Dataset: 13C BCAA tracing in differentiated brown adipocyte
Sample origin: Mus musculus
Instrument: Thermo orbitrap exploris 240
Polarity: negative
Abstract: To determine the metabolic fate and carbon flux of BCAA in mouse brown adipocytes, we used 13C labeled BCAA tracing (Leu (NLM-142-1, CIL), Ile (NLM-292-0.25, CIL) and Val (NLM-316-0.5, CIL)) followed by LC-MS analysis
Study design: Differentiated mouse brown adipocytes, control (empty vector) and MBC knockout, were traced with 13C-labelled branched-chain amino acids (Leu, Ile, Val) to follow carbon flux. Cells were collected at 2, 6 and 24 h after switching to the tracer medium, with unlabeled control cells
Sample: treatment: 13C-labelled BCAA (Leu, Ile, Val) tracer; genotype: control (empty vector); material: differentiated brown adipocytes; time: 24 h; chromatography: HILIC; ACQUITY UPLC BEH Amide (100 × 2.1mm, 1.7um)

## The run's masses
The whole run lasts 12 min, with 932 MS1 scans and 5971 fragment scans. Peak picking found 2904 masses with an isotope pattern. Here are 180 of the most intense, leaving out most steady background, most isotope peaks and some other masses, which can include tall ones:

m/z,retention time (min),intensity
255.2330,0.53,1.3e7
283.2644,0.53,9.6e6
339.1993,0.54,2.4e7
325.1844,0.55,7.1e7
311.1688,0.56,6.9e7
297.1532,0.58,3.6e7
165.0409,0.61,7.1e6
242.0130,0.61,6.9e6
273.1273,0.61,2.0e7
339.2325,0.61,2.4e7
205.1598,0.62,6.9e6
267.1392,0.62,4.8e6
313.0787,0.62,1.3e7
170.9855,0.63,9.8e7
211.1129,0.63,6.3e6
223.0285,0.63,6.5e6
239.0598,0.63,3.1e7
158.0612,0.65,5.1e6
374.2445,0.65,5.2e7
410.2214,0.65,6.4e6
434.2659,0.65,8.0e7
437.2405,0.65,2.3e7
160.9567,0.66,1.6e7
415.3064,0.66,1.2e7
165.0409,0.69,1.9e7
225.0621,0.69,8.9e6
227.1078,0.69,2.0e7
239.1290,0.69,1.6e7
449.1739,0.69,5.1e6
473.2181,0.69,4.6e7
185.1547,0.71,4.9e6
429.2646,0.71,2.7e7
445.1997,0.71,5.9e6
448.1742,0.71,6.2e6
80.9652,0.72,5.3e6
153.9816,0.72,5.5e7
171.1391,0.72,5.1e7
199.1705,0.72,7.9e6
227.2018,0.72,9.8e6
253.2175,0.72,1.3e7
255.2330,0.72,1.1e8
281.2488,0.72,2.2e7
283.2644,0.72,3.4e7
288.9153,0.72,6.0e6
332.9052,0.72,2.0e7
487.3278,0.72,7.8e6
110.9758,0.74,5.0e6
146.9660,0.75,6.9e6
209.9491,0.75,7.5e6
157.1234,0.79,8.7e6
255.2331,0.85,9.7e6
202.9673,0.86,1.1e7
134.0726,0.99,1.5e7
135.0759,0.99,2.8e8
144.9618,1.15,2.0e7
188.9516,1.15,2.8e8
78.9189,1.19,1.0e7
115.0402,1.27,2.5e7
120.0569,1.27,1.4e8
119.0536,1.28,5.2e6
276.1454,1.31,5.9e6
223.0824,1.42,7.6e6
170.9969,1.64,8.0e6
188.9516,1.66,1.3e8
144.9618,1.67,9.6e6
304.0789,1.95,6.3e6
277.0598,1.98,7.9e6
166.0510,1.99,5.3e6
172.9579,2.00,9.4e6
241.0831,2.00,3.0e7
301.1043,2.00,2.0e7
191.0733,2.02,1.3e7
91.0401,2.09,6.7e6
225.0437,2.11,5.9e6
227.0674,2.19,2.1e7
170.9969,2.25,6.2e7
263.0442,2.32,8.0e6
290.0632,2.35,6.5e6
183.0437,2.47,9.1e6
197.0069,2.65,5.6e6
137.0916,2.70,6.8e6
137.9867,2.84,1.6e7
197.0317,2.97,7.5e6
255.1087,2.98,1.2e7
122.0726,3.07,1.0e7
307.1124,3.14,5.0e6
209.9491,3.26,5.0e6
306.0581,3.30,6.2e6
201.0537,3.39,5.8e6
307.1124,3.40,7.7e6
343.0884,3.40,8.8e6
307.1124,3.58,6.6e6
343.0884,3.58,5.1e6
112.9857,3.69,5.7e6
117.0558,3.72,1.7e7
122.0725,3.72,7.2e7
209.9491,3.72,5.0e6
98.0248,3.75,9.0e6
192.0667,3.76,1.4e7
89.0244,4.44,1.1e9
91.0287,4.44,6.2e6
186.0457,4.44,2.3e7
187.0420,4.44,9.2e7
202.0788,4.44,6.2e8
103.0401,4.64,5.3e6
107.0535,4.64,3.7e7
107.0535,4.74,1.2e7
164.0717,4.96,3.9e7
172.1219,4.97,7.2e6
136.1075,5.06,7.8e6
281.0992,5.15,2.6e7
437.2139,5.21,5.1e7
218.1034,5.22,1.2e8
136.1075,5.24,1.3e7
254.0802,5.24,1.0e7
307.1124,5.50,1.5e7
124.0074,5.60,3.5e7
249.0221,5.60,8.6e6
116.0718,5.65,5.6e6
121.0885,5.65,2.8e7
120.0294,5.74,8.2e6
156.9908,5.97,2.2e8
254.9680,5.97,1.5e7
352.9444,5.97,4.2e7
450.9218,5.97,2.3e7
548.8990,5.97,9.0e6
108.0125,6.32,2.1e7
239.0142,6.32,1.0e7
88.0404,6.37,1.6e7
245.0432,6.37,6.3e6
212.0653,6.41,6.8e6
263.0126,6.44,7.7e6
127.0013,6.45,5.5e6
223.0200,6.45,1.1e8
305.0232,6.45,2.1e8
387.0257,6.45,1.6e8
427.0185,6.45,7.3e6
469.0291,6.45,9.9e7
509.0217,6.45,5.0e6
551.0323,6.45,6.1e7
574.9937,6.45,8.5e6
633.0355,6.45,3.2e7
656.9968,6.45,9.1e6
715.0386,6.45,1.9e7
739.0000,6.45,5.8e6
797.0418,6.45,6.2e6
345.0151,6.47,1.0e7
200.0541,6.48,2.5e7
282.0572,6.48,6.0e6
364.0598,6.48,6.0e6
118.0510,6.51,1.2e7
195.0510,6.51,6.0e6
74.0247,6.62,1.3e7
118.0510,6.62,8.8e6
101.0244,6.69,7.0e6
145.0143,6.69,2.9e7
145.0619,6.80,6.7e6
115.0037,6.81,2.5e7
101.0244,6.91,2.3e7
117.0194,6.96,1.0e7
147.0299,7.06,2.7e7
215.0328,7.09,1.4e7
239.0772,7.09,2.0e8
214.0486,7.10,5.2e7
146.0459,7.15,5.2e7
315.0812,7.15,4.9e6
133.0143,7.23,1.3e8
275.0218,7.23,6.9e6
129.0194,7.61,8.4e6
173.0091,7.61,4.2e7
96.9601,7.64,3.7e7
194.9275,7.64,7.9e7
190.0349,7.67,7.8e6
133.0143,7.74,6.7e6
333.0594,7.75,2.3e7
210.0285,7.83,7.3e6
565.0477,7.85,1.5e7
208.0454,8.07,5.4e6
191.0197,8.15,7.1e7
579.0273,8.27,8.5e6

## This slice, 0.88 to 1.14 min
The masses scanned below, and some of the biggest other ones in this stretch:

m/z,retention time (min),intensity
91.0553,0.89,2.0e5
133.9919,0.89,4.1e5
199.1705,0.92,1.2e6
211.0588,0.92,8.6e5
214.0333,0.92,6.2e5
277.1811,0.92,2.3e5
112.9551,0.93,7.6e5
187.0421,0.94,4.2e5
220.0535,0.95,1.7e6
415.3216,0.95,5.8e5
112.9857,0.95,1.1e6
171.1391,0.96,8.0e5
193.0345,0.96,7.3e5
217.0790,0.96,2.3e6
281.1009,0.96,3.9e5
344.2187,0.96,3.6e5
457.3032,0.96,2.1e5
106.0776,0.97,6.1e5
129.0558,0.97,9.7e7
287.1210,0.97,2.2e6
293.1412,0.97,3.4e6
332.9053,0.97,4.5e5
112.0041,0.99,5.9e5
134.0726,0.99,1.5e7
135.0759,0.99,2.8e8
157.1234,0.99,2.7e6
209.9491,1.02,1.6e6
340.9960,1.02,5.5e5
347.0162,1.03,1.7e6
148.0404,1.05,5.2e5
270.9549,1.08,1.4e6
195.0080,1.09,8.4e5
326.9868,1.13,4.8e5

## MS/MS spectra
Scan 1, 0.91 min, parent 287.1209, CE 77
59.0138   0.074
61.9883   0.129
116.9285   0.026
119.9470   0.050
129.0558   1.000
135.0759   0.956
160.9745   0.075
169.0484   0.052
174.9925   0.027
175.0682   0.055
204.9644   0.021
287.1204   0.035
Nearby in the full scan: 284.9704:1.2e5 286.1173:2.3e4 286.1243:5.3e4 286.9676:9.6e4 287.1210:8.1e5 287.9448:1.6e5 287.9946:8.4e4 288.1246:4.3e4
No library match. No formula scored well. Small ions: 129.0558 C6H9O3-, 59.0138 C2H3O2-.

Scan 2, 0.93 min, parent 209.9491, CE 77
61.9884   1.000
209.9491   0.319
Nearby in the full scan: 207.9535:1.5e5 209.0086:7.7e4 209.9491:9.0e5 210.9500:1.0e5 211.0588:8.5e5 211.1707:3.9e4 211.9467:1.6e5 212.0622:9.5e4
Likely inorganic or metal-containing ion. This scan alone may not settle the call. (p = 0.78)

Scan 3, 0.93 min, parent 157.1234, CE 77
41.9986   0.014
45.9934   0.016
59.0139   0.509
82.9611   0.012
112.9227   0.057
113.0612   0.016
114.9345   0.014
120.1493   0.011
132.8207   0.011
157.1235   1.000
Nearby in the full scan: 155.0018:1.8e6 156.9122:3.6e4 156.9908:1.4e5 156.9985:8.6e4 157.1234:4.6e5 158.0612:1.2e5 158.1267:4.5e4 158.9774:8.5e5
Ion C9H17O2-, likely [M-H]- of C9H18O2; structure open. (p = 0.97).
Chance of each structure for C9H18O2 [M-H]-: Heptyl acetate, CCCCCCCOC(C)=O, p=0.27; 3,5,5-trimethyl-hexanoic acid, CC(CC(=O)O)CC(C)(C)C, p=0.07; something else, p=0.66
Assigned peaks: 59.0139 = C2H3O2- (loss of C7H14); 157.1235 = C9H17O2- precursor

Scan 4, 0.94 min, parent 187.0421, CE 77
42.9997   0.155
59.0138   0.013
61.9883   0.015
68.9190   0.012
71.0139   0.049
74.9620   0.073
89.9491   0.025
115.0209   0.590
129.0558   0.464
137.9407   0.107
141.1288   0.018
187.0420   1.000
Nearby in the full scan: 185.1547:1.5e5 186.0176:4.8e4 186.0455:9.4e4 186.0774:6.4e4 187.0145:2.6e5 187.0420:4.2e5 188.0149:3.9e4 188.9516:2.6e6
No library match. No formula scored well. Small ions: 129.0558 C6H9O3-, 71.0139 C3H3O2-.

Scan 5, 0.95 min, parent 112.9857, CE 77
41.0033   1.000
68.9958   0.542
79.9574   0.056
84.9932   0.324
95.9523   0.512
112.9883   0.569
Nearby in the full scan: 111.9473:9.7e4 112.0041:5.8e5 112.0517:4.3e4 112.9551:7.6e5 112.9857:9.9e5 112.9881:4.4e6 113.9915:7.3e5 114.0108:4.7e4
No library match. No formula scored well. Losses from the precursor: CO2 to 68.9958. Small ions: 41.0033 C2HO-.

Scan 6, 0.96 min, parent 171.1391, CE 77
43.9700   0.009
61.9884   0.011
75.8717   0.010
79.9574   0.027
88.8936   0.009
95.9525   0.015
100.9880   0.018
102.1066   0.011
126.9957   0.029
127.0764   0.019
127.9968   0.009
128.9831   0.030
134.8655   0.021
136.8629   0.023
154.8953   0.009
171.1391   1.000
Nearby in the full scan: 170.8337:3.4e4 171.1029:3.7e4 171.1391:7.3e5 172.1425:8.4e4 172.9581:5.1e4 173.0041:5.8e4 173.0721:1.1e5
Best ion formula, uncertain: C10H19O2-.

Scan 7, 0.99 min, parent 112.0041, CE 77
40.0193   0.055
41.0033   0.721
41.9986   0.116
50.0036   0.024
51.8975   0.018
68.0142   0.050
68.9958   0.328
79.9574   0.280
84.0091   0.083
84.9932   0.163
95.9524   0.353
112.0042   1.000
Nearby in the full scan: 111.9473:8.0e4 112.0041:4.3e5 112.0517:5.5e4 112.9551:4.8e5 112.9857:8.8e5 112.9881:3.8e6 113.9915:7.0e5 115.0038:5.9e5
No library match. No formula scored well. Losses from the precursor: HCN to 84.9932, CO to 84.0091. Small ions: 84.0091 C3H2NO2-, 68.0142 C3H2NO-, 41.0033 C2HO-, 40.0193 C2H2N-.

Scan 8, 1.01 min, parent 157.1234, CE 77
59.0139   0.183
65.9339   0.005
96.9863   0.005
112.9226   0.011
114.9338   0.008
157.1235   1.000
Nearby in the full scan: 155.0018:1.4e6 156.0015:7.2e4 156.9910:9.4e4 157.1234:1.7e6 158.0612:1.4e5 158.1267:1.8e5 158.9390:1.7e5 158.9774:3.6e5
Ion C9H17O2-, likely [M-H]- of C9H18O2; structure open. (p = 0.98).
Chance of each structure for C9H18O2 [M-H]-: Heptyl acetate, CCCCCCCOC(C)=O, p=0.27; 3,5,5-trimethyl-hexanoic acid, CC(CC(=O)O)CC(C)(C)C, p=0.07; something else, p=0.66
Assigned peaks: 59.0139 = C2H3O2- (loss of C7H14); 157.1235 = C9H17O2- precursor

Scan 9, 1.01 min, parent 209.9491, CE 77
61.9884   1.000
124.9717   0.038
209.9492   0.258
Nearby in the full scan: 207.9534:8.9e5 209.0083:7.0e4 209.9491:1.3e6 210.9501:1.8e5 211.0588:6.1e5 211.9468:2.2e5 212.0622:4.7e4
Likely inorganic or metal-containing ion. This scan alone may not settle the call. (p = 0.78)

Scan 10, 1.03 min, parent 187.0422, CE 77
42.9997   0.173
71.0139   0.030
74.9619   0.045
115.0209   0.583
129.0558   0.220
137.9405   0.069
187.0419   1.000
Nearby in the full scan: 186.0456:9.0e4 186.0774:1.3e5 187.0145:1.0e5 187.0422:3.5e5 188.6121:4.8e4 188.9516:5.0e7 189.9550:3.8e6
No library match. No formula scored well. Small ions: 129.0558 C6H9O3-, 71.0139 C3H3O2-.

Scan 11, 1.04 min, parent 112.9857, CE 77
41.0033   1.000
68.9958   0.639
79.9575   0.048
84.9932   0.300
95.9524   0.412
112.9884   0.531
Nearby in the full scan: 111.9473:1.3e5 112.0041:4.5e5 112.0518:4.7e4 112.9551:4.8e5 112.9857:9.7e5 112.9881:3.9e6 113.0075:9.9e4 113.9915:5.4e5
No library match. No formula scored well. Losses from the precursor: CO2 to 68.9958. Small ions: 41.0033 C2HO-.

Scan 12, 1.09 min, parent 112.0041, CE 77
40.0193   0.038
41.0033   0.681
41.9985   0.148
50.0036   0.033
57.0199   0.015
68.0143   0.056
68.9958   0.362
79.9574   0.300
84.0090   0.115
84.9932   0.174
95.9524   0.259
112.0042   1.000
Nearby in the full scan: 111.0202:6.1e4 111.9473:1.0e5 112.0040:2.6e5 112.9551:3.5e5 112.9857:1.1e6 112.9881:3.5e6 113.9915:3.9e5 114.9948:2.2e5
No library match. No formula scored well. Losses from the precursor: HCN to 84.9932, CO to 84.0090. Small ions: 84.0090 C3H2NO2-, 68.0143 C3H2NO-, 41.0033 C2HO-, 40.0193 C2H2N-.

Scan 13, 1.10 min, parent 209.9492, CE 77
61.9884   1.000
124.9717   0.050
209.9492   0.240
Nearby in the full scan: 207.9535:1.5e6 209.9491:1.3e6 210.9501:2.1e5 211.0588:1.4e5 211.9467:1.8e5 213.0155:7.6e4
Likely inorganic or metal-containing ion. This scan alone may not settle the call. (p = 0.78)

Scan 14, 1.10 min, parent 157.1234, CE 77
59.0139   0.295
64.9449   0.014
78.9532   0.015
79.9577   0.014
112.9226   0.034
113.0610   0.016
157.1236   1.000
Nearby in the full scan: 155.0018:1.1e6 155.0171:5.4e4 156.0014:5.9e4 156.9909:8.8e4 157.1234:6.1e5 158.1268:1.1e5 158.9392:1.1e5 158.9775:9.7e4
Ion C9H17O2-, likely [M-H]- of C9H18O2; structure open. (p = 0.98).
Assigned peaks: 59.0139 = C2H3O2- (loss of C7H14); 113.0610 = C6H9O2- (loss of C3H8); 157.1236 = C9H17O2- precursor

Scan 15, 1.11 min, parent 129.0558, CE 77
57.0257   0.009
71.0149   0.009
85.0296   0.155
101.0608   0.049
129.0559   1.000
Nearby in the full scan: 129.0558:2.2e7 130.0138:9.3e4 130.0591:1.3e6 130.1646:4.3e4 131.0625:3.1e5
Ion C6H9O3-, likely [M-H]- of C6H10O3; structure open. (p = 0.95).
Chance of each structure for C6H10O3 [M-H]-: 2-Oxohexanoic acid, CCCCC(=O)C(=O)O, p=0.34; 4-methyl-2-oxopentanoic acid, CC(C)CC(=O)C(=O)O, p=0.07; something else, p=0.59
Assigned peaks: 71.0149 = C3H3O2- (loss of C3H6O); 85.0296 = C4H5O2- (loss of C2H4O); 101.0608 = C5H9O2- (loss of CO); 129.0559 = C6H9O3- precursor

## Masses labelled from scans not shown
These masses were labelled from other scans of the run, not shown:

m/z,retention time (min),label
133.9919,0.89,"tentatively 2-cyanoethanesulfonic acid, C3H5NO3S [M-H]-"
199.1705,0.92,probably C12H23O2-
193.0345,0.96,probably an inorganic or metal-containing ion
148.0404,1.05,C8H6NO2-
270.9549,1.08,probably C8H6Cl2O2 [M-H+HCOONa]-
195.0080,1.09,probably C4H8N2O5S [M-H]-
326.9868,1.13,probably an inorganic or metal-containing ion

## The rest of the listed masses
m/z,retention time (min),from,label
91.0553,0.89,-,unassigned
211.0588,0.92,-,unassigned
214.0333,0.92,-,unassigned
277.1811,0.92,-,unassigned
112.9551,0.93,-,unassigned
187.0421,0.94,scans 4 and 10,unassigned
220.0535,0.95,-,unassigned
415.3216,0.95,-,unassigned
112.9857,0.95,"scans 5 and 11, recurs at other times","unassigned (perhaps background, or a peak's tail)"
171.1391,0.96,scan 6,tentatively C10H19O2-
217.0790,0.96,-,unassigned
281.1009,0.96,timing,probably [2M+Na-2H]- of the molecule that gives 129.0558 (C6H10O3)
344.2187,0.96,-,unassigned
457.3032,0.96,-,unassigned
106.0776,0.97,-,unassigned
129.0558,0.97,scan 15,probably C6H10O3 [M-H]-
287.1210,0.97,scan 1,unassigned
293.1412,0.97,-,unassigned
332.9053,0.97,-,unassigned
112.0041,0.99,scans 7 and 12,unassigned
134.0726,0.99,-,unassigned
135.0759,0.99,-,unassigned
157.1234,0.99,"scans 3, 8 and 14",probably C9H18O2 [M-H]-
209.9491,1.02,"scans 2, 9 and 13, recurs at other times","probably an inorganic or metal-containing ion (perhaps background, or a peak's tail)"
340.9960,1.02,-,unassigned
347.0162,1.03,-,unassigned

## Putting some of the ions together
- At 0.97 min, 2 masses probably come from one molecule, C6H10O3: 129.0558 [M-H]- and 281.1009 [2M+Na-2H]-.